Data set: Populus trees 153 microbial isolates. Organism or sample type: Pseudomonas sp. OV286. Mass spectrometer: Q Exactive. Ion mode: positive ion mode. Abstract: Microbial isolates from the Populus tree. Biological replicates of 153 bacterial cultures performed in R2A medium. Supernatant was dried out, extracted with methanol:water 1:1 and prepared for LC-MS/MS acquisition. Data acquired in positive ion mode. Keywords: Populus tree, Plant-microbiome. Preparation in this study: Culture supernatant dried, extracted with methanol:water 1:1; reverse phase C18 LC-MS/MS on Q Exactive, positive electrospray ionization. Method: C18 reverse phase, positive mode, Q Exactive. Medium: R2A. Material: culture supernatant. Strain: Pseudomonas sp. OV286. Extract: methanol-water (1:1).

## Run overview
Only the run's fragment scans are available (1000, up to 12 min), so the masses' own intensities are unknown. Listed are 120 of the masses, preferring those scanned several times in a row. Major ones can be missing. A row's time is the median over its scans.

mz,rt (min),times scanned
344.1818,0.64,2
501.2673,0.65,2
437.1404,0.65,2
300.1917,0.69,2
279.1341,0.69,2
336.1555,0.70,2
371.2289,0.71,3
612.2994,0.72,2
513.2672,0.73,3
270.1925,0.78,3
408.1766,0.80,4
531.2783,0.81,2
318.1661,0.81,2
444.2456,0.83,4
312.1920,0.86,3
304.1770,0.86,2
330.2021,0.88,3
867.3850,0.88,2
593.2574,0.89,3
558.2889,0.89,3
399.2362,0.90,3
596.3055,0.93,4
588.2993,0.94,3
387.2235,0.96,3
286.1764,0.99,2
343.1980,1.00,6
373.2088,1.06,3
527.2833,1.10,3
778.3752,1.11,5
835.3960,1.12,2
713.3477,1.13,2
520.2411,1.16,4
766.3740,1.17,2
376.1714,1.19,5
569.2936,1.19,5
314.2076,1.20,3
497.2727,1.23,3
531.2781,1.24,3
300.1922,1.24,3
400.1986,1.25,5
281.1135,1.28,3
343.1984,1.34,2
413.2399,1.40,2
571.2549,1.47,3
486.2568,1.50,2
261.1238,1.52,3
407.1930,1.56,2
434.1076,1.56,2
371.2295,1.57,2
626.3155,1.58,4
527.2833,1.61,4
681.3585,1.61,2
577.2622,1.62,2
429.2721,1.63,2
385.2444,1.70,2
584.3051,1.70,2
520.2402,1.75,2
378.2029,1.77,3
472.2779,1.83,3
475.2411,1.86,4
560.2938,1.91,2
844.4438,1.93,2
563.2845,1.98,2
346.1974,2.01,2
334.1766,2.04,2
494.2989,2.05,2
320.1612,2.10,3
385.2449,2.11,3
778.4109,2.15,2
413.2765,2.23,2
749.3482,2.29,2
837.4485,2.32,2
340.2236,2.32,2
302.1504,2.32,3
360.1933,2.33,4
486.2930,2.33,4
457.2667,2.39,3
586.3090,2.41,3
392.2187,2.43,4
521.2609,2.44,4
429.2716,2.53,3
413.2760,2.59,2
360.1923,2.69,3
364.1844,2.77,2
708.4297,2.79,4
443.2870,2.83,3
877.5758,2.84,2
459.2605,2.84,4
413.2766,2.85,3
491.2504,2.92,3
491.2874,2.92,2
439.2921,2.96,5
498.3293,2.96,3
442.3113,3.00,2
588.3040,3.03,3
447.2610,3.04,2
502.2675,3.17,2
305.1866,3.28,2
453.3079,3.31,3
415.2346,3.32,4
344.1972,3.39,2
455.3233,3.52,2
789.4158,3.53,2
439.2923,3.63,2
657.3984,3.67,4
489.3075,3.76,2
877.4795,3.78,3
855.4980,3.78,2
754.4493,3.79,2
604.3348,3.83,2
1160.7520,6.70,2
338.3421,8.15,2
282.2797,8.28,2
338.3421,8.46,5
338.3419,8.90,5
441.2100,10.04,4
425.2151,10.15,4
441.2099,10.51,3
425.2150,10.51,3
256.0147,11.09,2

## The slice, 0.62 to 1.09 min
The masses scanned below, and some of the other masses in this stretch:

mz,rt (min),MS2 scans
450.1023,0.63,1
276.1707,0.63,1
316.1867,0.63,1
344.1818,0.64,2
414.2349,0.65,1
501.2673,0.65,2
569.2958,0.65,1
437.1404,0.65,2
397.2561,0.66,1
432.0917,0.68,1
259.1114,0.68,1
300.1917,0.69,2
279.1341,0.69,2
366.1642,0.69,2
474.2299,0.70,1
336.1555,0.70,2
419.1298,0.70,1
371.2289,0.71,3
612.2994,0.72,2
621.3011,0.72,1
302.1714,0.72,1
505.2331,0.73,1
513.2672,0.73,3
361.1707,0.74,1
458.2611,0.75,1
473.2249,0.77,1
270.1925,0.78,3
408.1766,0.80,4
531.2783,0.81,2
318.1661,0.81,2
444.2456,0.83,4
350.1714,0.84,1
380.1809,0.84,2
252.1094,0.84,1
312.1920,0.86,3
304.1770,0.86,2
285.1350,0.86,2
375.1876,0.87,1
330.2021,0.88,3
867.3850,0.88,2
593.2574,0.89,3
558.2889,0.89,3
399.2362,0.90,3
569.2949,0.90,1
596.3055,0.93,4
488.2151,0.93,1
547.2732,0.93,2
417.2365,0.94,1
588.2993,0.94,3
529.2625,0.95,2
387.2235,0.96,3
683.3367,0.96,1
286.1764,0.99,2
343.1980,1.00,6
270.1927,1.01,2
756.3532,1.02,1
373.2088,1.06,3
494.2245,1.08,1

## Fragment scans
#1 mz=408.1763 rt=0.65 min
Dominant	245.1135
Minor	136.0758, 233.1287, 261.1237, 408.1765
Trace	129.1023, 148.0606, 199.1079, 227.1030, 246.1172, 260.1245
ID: Tentatively Tyr-Pro-Glu, NC(Cc1ccc(O)cc1)C(=O)N1CCCC1C(=O)NC(CCC(=O)O)C(=O)O or a related isomer (C19H25N3O7, [M+H]+). Estimated probability 0.52.
Candidates for C19H25N3O7 [M+H]+, with the chance of each:
  Tyr-Pro-Glu, NC(Cc1ccc(O)cc1)C(=O)N1CCCC1C(=O)NC(CCC(=O)O)C(=O)O 0.34
  other 0.66
Peaks:
  136.0758: C8H10NO+
  199.1079: C9H15N2O3+
  227.1030: C10H15N2O4+
  233.1287: C13H17N2O2+
  245.1135: C10H17N2O5+
  261.1237: C14H17N2O3+
  408.1765: C19H26N3O7+ (precursor)

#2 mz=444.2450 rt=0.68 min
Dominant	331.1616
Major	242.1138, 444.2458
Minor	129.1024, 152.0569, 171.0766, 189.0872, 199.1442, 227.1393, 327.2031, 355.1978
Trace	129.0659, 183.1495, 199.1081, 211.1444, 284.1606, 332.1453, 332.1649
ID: Tentative composition C19H34N5O7+. Estimated probability 0.75.
Peaks:
  129.0659: C5H9N2O2+
  152.0569: C5H6N5O+
  171.0766: C7H11N2O3+
  183.1495: C10H19N2O+
  189.0872: C7H13N2O4+
  199.1081: C9H15N2O3+
  199.1442: C10H19N2O2+
  211.1444: C11H19N2O2+
  227.1393: C11H19N2O3+
  242.1138: C10H16N3O4+
  284.1606: C13H22N3O4+
  327.2031: C15H27N4O4+
  331.1616: C13H23N4O6+
  332.1453: C13H22N3O7+
  355.1978: C16H27N4O5+ (C3H7NO2 lost)
  444.2458: C19H34N5O7+ (precursor)

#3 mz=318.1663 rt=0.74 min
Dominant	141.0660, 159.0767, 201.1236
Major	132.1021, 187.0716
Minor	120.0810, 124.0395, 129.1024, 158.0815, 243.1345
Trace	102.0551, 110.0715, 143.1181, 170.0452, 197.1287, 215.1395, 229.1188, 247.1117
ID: Ion C13H24N3O6+, likely [M+H]+ of C13H23N3O6; structure open. Estimated probability 0.98.
Peaks:
  102.0551: C4H8NO2+
  110.0715: C5H8N3+
  124.0395: C6H6NO2+
  132.1021: C6H14NO2+
  141.0660: C6H9N2O2+
  143.1181: C7H15N2O+
  158.0815: C7H12NO3+
  159.0767: C6H11N2O3+
  170.0452: C7H8NO4+
  187.0716: C7H11N2O4+
  197.1287: C10H17N2O2+
  201.1236: C9H17N2O3+
  215.1395: C10H19N2O3+
  229.1188: C10H17N2O4+ (C3H7NO2 lost)
  243.1345: C11H19N2O4+ (C2H5NO2 lost)

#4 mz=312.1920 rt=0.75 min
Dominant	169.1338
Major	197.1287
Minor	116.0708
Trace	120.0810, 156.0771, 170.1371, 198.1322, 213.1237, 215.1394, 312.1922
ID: Composition C15H26N3O4+; not identified further. Estimated probability 1.00.
Peaks:
  116.0708: C5H10NO2+
  169.1338: C9H17N2O+
  197.1287: C10H17N2O2+
  213.1237: C10H17N2O3+ (C5H9NO lost)
  215.1394: C10H19N2O3+ (C5H7NO lost)
  312.1922: C15H26N3O4+ (precursor)

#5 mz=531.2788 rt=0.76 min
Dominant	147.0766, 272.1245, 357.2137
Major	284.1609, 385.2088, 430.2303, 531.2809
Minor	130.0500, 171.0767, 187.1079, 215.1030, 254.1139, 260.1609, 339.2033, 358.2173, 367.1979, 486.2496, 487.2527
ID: Ion C22H39N6O9+, likely [M+H]+ of C22H38N6O9; structure open. Estimated probability 0.97.
Peaks:
  130.0500: C5H8NO3+
  147.0766: C5H11N2O3+
  171.0767: C7H11N2O3+
  187.1079: C8H15N2O3+
  215.1030: C9H15N2O4+
  254.1139: C11H16N3O4+
  260.1609: C11H22N3O4+
  272.1245: C11H18N3O5+
  284.1609: C13H22N3O4+
  339.2033: C16H27N4O4+
  385.2088: C17H29N4O6+
  430.2303: C18H32N5O7+
  531.2809: C22H39N6O9+ (precursor)

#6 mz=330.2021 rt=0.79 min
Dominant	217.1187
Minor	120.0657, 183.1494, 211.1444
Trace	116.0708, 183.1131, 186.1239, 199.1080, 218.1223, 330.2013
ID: Ion C15H28N3O5+, likely [M+H]+ of C15H27N3O5; structure open. Estimated probability 0.97. Class: Carboxylic acids and derivatives.
Peaks:
  183.1131: C9H15N2O2+
  183.1494: C10H19N2O+
  186.1239: C8H16N3O2+
  199.1080: C9H15N2O3+
  211.1444: C11H19N2O2+
  217.1187: C9H17N2O4+
  330.2013: C15H28N3O5+ (precursor)

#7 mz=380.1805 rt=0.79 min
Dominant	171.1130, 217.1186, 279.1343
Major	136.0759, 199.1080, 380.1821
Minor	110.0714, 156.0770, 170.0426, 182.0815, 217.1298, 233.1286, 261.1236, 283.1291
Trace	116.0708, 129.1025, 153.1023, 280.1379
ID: Tentative composition C18H26N3O6+. May be an in-source fragment. Estimated probability 0.88.
Peaks:
  110.0714: C5H8N3+
  116.0708: C5H10NO2+
  136.0759: C8H10NO+
  153.1023: C8H13N2O+
  156.0770: C6H10N3O2+
  171.1130: C8H15N2O2+
  182.0815: C9H12NO3+
  199.1080: C9H15N2O3+
  217.1186: C9H17N2O4+
  233.1286: C13H17N2O2+
  261.1236: C14H17N2O3+
  279.1343: C14H19N2O4+
  283.1291: C13H19N2O5+ (C5H7NO lost)
  380.1821: C18H26N3O6+ (precursor)

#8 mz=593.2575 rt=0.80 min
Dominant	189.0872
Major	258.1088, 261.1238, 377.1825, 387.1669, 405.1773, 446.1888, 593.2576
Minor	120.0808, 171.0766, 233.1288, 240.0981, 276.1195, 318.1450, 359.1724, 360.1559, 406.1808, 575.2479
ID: Ion C26H37N6O10+, likely [M+H]+ of C26H36N6O10; structure open. Estimated probability 0.99. Class: Polypeptides.
Peaks:
  171.0766: C7H11N2O3+
  189.0872: C7H13N2O4+
  233.1288: C13H17N2O2+
  240.0981: C10H14N3O4+
  258.1088: C10H16N3O5+
  261.1238: C14H17N2O3+
  276.1195: C10H18N3O6+
  318.1450: C16H20N3O4+
  359.1724: C18H23N4O4+
  360.1559: C18H22N3O5+
  377.1825: C18H25N4O5+
  387.1669: C19H23N4O5+
  446.1888: C17H28N5O9+
  575.2479: C26H35N6O9+ (H2O lost)
  593.2576: C26H37N6O10+ (precursor)

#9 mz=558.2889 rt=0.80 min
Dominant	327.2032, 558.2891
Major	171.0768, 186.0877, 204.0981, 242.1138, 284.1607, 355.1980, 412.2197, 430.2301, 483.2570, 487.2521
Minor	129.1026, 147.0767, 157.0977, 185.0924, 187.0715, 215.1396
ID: Ion C23H40N7O9+, likely [M+H]+ of C23H39N7O9; structure open. Estimated probability 0.92.
Peaks:
  147.0767: C5H11N2O3+
  157.0977: C7H13N2O2+
  171.0768: C7H11N2O3+
  185.0924: C8H13N2O3+
  186.0877: C7H12N3O3+
  187.0715: C7H11N2O4+
  204.0981: C7H14N3O4+
  215.1396: C10H19N2O3+
  242.1138: C10H16N3O4+
  284.1607: C13H22N3O4+
  327.2032: C15H27N4O4+
  412.2197: C18H30N5O6+
  430.2301: C18H32N5O7+
  483.2570: C21H35N6O7+ (C2H5NO2 lost)
  487.2521: C20H35N6O8+ (C3H5NO lost)
  558.2891: C23H40N7O9+ (precursor)

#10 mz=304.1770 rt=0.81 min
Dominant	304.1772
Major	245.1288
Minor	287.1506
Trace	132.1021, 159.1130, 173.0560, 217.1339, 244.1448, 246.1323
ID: [M+H]+ of C15H21N5O2; probably N=C(N)NCCCC1NC(=O)C(Cc2ccccc2)NC1=O or a near isomer. Estimated probability 0.73. Class: Carboxylic acids and derivatives.
Peaks:
  159.1130: C7H15N2O2+
  217.1339: C13H17N2O+ (C2H5N3O lost)
  244.1448: C14H18N3O+ (CH4N2O lost)
  245.1288: C14H17N2O2+ (CH5N3 lost)
  287.1506: C15H19N4O2+ (NH3 lost)
  304.1772: C15H22N5O2+ (precursor)

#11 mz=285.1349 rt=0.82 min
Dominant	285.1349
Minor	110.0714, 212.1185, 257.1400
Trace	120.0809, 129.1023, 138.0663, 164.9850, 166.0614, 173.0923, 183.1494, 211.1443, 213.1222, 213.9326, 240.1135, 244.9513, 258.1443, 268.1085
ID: Tentatively CYCLO(-HIS-PHE), O=C1NC(Cc2cnc[nH]2)C(=O)NC1Cc1ccccc1 or a related isomer (C15H16N4O2, [M+H]+). Estimated probability 0.64.
Peaks:
  110.0714: C5H8N3+
  138.0663: C6H8N3O+
  166.0614: C7H8N3O2+
  212.1185: C13H14N3+ (C2H3NO2 lost)
  240.1135: C14H14N3O+ (CH3NO lost)
  257.1400: C14H17N4O+ (CO lost)
  268.1085: C15H14N3O2+ (NH3 lost)
  285.1349: C15H17N4O2+ (precursor)

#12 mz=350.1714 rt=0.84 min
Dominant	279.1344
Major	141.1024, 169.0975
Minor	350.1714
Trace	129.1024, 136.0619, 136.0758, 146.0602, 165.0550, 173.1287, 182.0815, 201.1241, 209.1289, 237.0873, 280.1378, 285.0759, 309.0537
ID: Ion C17H24N3O5+, likely [M+H]+ of C17H23N3O5; structure open. This scan alone may not settle the call. Estimated probability 0.71.
Candidates for C17H23N3O5 [M+H]+, with the chance of each:
  Ala-Tyr-Pro, CC(N)C(=O)NC(Cc1ccc(O)cc1)C(=O)N1CCCC1C(=O)O 0.51
  other 0.49
Peaks:
  136.0758: C8H10NO+
  141.1024: C7H13N2O+
  146.0602: C9H8NO+
  169.0975: C8H13N2O2+
  182.0815: C9H12NO3+
  201.1241: C9H17N2O3+
  209.1289: C11H17N2O2+
  237.0873: C11H13N2O4+
  279.1344: C14H19N2O4+ (C3H5NO lost)
  350.1714: C17H24N3O5+ (precursor)

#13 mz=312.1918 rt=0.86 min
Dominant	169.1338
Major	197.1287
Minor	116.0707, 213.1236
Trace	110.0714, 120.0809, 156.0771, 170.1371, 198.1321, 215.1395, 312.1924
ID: Tentatively Pro-Val-Pro, CC(C)C(NC(=O)C1CCCN1)C(=O)N1CCCC1C(=O)O or a related isomer (C15H25N3O4, [M+H]+). Estimated probability 0.52.
Candidates for C15H25N3O4 [M+H]+, with the chance of each:
  Pro-Val-Pro, CC(C)C(NC(=O)C1CCCN1)C(=O)N1CCCC1C(=O)O 0.42
  Val-pro-pro, CC(C)C(N)C(=O)N1CCCC1C(=O)N1CCCC1C(=O)O 0.11
  other 0.47
Peaks:
  110.0714: C5H8N3+
  116.0707: C5H10NO2+
  156.0771: C6H10N3O2+
  169.1338: C9H17N2O+
  197.1287: C10H17N2O2+
  213.1236: C10H17N2O3+ (C5H9NO lost)
  312.1924: C15H26N3O4+ (precursor)

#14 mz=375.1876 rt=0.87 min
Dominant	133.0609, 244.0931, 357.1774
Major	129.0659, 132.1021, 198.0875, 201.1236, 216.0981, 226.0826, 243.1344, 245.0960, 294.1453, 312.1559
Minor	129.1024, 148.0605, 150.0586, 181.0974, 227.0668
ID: Tentatively Glu-Asn-Ile, CCC(C)C(NC(=O)C(CC(N)=O)NC(=O)C(N)CCC(=O)O)C(=O)O or a related isomer (C15H26N4O7, [M+H]+). Estimated probability 0.51.
Peaks:
  129.0659: C5H9N2O2+
  132.1021: C6H14NO2+
  133.0609: C4H9N2O3+
  148.0605: C5H10NO4+
  181.0974: C9H13N2O2+
  198.0875: C8H12N3O3+
  201.1236: C9H17N2O3+
  216.0981: C8H14N3O4+
  226.0826: C9H12N3O4+
  227.0668: C9H11N2O5+
  243.1344: C11H19N2O4+
  244.0931: C9H14N3O5+
  294.1453: C14H20N3O4+
  312.1559: C14H22N3O5+ (CH5NO2 lost)
  357.1774: C15H25N4O6+ (H2O lost)

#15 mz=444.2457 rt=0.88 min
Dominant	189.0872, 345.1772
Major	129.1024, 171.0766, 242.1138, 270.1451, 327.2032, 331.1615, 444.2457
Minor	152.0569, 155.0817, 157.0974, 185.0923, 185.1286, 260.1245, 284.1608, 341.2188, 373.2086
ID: Ion C19H34N5O7+, likely [M+H]+ of C19H33N5O7; structure open. Estimated probability 0.92.
Peaks:
  152.0569: C5H6N5O+
  155.0817: C7H11N2O2+
  157.0974: C7H13N2O2+
  171.0766: C7H11N2O3+
  185.0923: C8H13N2O3+
  185.1286: C9H17N2O2+
  189.0872: C7H13N2O4+
  242.1138: C10H16N3O4+
  260.1245: C10H18N3O5+
  270.1451: C12H20N3O4+
  284.1608: C13H22N3O4+
  327.2032: C15H27N4O4+
  331.1615: C13H23N4O6+
  341.2188: C16H29N4O4+
  345.1772: C14H25N4O6+ (C5H9NO lost)
  373.2086: C16H29N4O6+ (C3H5NO lost)
  444.2457: C19H34N5O7+ (precursor)

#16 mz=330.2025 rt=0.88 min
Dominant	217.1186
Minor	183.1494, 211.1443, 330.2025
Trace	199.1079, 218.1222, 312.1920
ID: Composition C15H28N3O5+; not identified further. Estimated probability 1.00.
Peaks:
  183.1494: C10H19N2O+
  199.1079: C9H15N2O3+
  211.1443: C11H19N2O2+
  217.1186: C9H17N2O4+
  330.2025: C15H28N3O5+ (precursor)

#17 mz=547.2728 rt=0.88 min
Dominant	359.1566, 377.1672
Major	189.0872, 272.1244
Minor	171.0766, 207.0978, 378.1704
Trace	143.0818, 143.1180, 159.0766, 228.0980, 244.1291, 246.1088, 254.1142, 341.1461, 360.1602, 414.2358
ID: Ion C22H39N6O10+, likely [M+H]+ of C22H38N6O10; structure open. Estimated probability 0.87.
Peaks:
  143.1180: C7H15N2O+
  171.0766: C7H11N2O3+
  189.0872: C7H13N2O4+
  207.0978: C7H15N2O5+
  228.0980: C9H14N3O4+
  246.1088: C9H16N3O5+
  272.1244: C11H18N3O5+
  341.1461: C14H21N4O6+
  359.1566: C14H23N4O7+
  377.1672: C14H25N4O8+
  414.2358: C18H32N5O6+

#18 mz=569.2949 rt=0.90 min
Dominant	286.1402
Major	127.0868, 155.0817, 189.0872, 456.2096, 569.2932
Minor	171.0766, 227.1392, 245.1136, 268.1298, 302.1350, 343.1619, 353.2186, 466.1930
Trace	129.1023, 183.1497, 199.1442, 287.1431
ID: Ion C25H41N6O9+, likely [M+H]+ of C25H40N6O9; structure open. Estimated probability 0.96.
Peaks:
  127.0868: C6H11N2O+
  155.0817: C7H11N2O2+
  171.0766: C7H11N2O3+
  183.1497: C10H19N2O+
  189.0872: C7H13N2O4+
  199.1442: C10H19N2O2+
  227.1392: C11H19N2O3+
  245.1136: C10H17N2O5+
  268.1298: C12H18N3O4+
  286.1402: C12H20N3O5+
  302.1350: C12H20N3O6+
  343.1619: C14H23N4O6+
  456.2096: C19H30N5O8+
  466.1930: C20H28N5O8+
  569.2932: C25H41N6O9+ (precursor)

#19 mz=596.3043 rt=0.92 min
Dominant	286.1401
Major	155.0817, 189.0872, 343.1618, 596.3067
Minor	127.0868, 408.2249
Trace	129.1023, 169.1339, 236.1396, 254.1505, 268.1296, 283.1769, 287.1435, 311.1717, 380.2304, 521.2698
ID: Ion C26H42N7O9+, likely [M+H]+ of C26H41N7O9; structure open. Estimated probability 0.83.
Candidates for C26H41N7O9 [M+H]+, with the chance of each:
  CC(C)C(NC(=O)C1CCCN1C(=O)CN)C(=O)NCC(=O)N1CCCC1C(=O)N1CC(O)CC1C(=O)NCC(=O)O (in silico) 0.13
  other 0.87
Peaks:
  127.0868: C6H11N2O+
  155.0817: C7H11N2O2+
  169.1339: C9H17N2O+
  189.0872: C7H13N2O4+
  236.1396: C12H18N3O2+
  254.1505: C12H20N3O3+
  268.1296: C12H18N3O4+
  286.1401: C12H20N3O5+
  311.1717: C14H23N4O4+
  343.1618: C14H23N4O6+
  380.2304: C18H30N5O4+
  408.2249: C19H30N5O5+
  596.3067: C26H42N7O9+ (precursor)

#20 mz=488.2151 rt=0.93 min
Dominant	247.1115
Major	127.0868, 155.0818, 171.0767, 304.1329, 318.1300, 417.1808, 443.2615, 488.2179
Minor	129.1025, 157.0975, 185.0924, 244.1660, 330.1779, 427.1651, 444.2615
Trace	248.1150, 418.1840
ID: Fragments with one fitting formula: 171.0767 C7H11N2O3+, 157.0975 C7H13N2O2+, 155.0818 C7H11N2O2+, 127.0868 C6H11N2O+. Tentative formulas, best first: C23H30N5O7+ 0.15.

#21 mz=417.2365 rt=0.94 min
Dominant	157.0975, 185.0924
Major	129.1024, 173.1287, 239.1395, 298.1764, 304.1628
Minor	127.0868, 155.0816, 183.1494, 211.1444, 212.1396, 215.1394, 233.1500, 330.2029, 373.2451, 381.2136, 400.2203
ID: Tentative composition C18H33N4O7+. This scan alone may not settle the call. Estimated probability 0.63.
Peaks:
  127.0868: C6H11N2O+
  155.0816: C7H11N2O2+
  157.0975: C7H13N2O2+
  173.1287: C8H17N2O2+
  183.1494: C10H19N2O+
  185.0924: C8H13N2O3+
  211.1444: C11H19N2O2+
  212.1396: C10H18N3O2+
  215.1394: C10H19N2O3+
  233.1500: C10H21N2O4+
  239.1395: C12H19N2O3+
  298.1764: C14H24N3O4+
  330.2029: C15H28N3O5+ (C3H5NO2 lost)
  373.2451: C17H33N4O5+ (CO2 lost)
  381.2136: C18H29N4O5+ (2 H2O lost)

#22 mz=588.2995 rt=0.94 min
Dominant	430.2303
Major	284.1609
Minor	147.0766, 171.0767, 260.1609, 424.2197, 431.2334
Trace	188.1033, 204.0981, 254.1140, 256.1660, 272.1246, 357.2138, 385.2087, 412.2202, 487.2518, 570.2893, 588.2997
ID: Ion C24H42N7O10+, likely [M+H]+ of C24H41N7O10; structure open. Estimated probability 0.91.
Peaks:
  147.0766: C5H11N2O3+
  171.0767: C7H11N2O3+
  188.1033: C7H14N3O3+
  204.0981: C7H14N3O4+
  254.1140: C11H16N3O4+
  256.1660: C12H22N3O3+
  260.1609: C11H22N3O4+
  284.1609: C13H22N3O4+
  357.2138: C16H29N4O5+
  412.2202: C18H30N5O6+
  430.2303: C18H32N5O7+
  487.2518: C20H35N6O8+
  570.2893: C24H40N7O9+ (H2O lost)
  588.2997: C24H42N7O10+ (precursor)

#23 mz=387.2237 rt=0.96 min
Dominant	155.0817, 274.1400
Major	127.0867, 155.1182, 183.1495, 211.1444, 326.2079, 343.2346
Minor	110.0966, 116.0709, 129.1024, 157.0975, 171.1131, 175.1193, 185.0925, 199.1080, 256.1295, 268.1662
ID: Ion C17H31N4O6+, likely [M+H]+ of C17H30N4O6; structure open. Estimated probability 0.99.
Peaks:
  110.0966: C7H12N+
  116.0709: C5H10NO2+
  127.0867: C6H11N2O+
  155.0817: C7H11N2O2+
  155.1182: C8H15N2O+
  157.0975: C7H13N2O2+
  171.1131: C8H15N2O2+
  175.1193: C6H15N4O2+
  183.1495: C10H19N2O+
  185.0925: C8H13N2O3+
  199.1080: C9H15N2O3+
  211.1444: C11H19N2O2+
  256.1295: C11H18N3O4+
  268.1662: C13H22N3O3+
  274.1400: C11H20N3O5+
  326.2079: C16H28N3O4+ (CH3NO2 lost)
  343.2346: C16H31N4O4+ (CO2 lost)

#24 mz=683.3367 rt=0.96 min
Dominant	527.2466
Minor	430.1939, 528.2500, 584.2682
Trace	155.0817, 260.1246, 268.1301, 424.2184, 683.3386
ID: Tentative composition C29H47N8O11+. Estimated probability 0.59.
Peaks:
  260.1246: C10H18N3O5+
  430.1939: C17H28N5O8+
  527.2466: C22H35N6O9+
  584.2682: C24H38N7O10+ (C5H9NO lost)
  683.3386: C29H47N8O11+ (precursor)

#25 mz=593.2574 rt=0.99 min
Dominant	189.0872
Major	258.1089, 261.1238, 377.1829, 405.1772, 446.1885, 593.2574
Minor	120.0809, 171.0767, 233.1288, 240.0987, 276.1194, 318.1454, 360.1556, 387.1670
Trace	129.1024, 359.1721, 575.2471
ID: Ion C26H37N6O10+, likely [M+H]+ of C26H36N6O10; structure open. Estimated probability 0.99.
Peaks:
  171.0767: C7H11N2O3+
  189.0872: C7H13N2O4+
  233.1288: C13H17N2O2+
  240.0987: C10H14N3O4+
  258.1089: C10H16N3O5+
  261.1238: C14H17N2O3+
  276.1194: C10H18N3O6+
  318.1454: C16H20N3O4+
  359.1721: C18H23N4O4+
  360.1556: C18H22N3O5+
  377.1829: C18H25N4O5+
  387.1670: C19H23N4O5+
  446.1885: C17H28N5O9+
  575.2471: C26H35N6O9+ (H2O lost)
  593.2574: C26H37N6O10+ (precursor)

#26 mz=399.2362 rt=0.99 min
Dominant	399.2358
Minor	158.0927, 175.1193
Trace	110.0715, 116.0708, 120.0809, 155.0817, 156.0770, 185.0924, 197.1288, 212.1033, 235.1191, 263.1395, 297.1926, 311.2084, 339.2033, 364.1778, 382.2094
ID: Ion C17H31N6O5+, likely [M+H]+ of C17H30N6O5; structure open. Estimated probability 0.93.
Peaks:
  110.0715: C5H8N3+
  116.0708: C5H10NO2+
  155.0817: C7H11N2O2+
  156.0770: C6H10N3O2+
  158.0927: C6H12N3O2+
  175.1193: C6H15N4O2+
  185.0924: C8H13N2O3+
  197.1288: C10H17N2O2+
  212.1033: C9H14N3O3+
  235.1191: C11H15N4O2+
  263.1395: C14H19N2O3+
  297.1926: C14H25N4O3+
  311.2084: C15H27N4O3+ (C2H4N2O2 lost)
  339.2033: C16H27N4O4+ (CH4N2O lost)
  382.2094: C17H28N5O5+ (NH3 lost)
  399.2358: C17H31N6O5+ (precursor)

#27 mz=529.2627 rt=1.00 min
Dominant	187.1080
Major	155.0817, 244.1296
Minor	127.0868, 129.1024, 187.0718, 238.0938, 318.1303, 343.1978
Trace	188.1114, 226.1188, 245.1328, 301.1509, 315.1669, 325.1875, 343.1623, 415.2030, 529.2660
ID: Ion C22H37N6O9+, likely [M+H]+ of C22H36N6O9; structure open. Estimated probability 0.91.
Candidates for C22H36N6O9 [M+H]+, with the chance of each:
  CC(NC(=O)C1CCCN1C(=O)CNC(=O)C(NC(=O)C(CCC(=O)O)NC(=O)CN)C(C)C)C(=O)O (in silico) 0.14
  other 0.86
Peaks:
  127.0868: C6H11N2O+
  155.0817: C7H11N2O2+
  187.0718: C7H11N2O4+
  187.1080: C8H15N2O3+
  226.1188: C10H16N3O3+
  238.0938: C9H12N5O3+
  244.1296: C10H18N3O4+
  301.1509: C12H21N4O5+
  315.1669: C13H23N4O5+
  318.1303: C12H20N3O7+
  325.1875: C15H25N4O4+
  343.1623: C14H23N4O6+
  529.2660: C22H37N6O9+ (precursor)

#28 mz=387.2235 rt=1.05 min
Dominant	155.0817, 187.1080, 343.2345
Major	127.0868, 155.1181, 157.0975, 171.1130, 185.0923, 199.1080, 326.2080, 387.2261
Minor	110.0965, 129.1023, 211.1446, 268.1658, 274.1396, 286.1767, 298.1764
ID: Ion C17H31N4O6+, likely [M+H]+ of C17H30N4O6; structure open. Estimated probability 0.85.
Peaks:
  110.0965: C7H12N+
  127.0868: C6H11N2O+
  155.0817: C7H11N2O2+
  155.1181: C8H15N2O+
  157.0975: C7H13N2O2+
  171.1130: C8H15N2O2+
  185.0923: C8H13N2O3+
  187.1080: C8H15N2O3+
  199.1080: C9H15N2O3+
  211.1446: C11H19N2O2+
  268.1658: C13H22N3O3+
  274.1396: C11H20N3O5+
  286.1767: C13H24N3O4+
  298.1764: C14H24N3O4+ (C3H7NO2 lost)
  326.2080: C16H28N3O4+ (CH3NO2 lost)
  343.2345: C16H31N4O4+ (CO2 lost)
  387.2261: C17H31N4O6+ (precursor)

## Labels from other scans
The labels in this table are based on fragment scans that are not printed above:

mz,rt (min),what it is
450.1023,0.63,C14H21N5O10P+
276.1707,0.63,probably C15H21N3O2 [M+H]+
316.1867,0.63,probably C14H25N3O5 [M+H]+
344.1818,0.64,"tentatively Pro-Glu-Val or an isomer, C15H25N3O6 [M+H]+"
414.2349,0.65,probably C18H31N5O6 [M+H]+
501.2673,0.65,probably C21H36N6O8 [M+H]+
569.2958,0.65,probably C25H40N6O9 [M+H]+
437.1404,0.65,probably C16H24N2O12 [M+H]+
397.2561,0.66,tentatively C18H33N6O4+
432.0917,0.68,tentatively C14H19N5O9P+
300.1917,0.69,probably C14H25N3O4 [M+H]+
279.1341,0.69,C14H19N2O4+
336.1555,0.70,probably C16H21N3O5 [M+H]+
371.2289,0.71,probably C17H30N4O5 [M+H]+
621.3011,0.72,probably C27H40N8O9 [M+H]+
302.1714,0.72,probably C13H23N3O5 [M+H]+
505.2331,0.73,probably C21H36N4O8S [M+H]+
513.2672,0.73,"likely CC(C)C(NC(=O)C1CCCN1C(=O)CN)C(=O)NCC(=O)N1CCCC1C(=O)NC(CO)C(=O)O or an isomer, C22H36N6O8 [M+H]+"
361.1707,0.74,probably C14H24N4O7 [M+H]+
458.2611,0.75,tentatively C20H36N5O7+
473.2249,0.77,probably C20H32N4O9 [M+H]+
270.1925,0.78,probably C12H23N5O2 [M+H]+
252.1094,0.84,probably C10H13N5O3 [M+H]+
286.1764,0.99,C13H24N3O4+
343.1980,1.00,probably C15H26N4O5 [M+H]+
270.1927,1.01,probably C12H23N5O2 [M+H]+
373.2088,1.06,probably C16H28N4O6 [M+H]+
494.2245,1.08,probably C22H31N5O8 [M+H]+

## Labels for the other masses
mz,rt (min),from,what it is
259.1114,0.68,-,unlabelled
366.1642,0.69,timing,probably [M+Na]+ of the molecule that gives 344.1818 (tentatively Pro-Glu-Val or an isomer)
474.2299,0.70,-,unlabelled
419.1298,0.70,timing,probably [M+H-H2O]+ of the molecule that gives 437.1404 (C16H24N2O12)
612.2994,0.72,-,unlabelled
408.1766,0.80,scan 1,"tentatively Tyr-Pro-Glu or an isomer, C19H25N3O7 [M+H]+"
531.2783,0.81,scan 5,probably C22H38N6O9 [M+H]+
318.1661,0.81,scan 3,probably C13H23N3O6 [M+H]+
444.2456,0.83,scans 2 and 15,probably C19H33N5O7 [M+H]+
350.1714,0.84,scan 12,probably C17H23N3O5 [M+H]+
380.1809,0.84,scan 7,tentatively C18H26N3O6+
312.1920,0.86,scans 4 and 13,"tentatively Pro-Val-Pro or an isomer, C15H25N3O4 [M+H]+"
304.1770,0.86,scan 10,"likely N=C(N)NCCCC1NC(=O)C(Cc2ccccc2)NC1=O or an isomer, C15H21N5O2 [M+H]+"
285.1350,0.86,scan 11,"tentatively CYCLO(-HIS-PHE) or an isomer, C15H16N4O2 [M+H]+"
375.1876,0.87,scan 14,"tentatively Glu-Asn-Ile or an isomer, C15H26N4O7 [M+H]+"
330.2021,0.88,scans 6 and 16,probably C15H27N3O5 [M+H]+
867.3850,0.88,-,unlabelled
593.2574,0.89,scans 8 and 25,probably C26H36N6O10 [M+H]+
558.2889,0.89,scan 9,probably C23H39N7O9 [M+H]+
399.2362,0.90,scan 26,probably C17H30N6O5 [M+H]+
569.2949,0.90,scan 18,probably C25H40N6O9 [M+H]+
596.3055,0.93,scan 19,probably C26H41N7O9 [M+H]+
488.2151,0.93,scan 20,unlabelled
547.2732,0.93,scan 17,probably C22H38N6O10 [M+H]+
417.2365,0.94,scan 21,tentatively C18H33N4O7+
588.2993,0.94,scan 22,probably C24H41N7O10 [M+H]+
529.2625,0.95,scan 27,probably C22H36N6O9 [M+H]+
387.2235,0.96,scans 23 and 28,probably C17H30N4O6 [M+H]+
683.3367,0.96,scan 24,tentatively C29H47N8O11+
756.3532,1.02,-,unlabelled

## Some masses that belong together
- At 0.64 min, 2 masses probably come from one molecule, tentatively Pro-Glu-Val or an isomer (C15H25N3O6): 344.1818 [M+H]+ and 366.1642 [M+Na]+.
- At 0.65 min, 2 masses probably come from one molecule, C16H24N2O12: 437.1404 [M+H]+ and 419.1298 [M+H-H2O]+.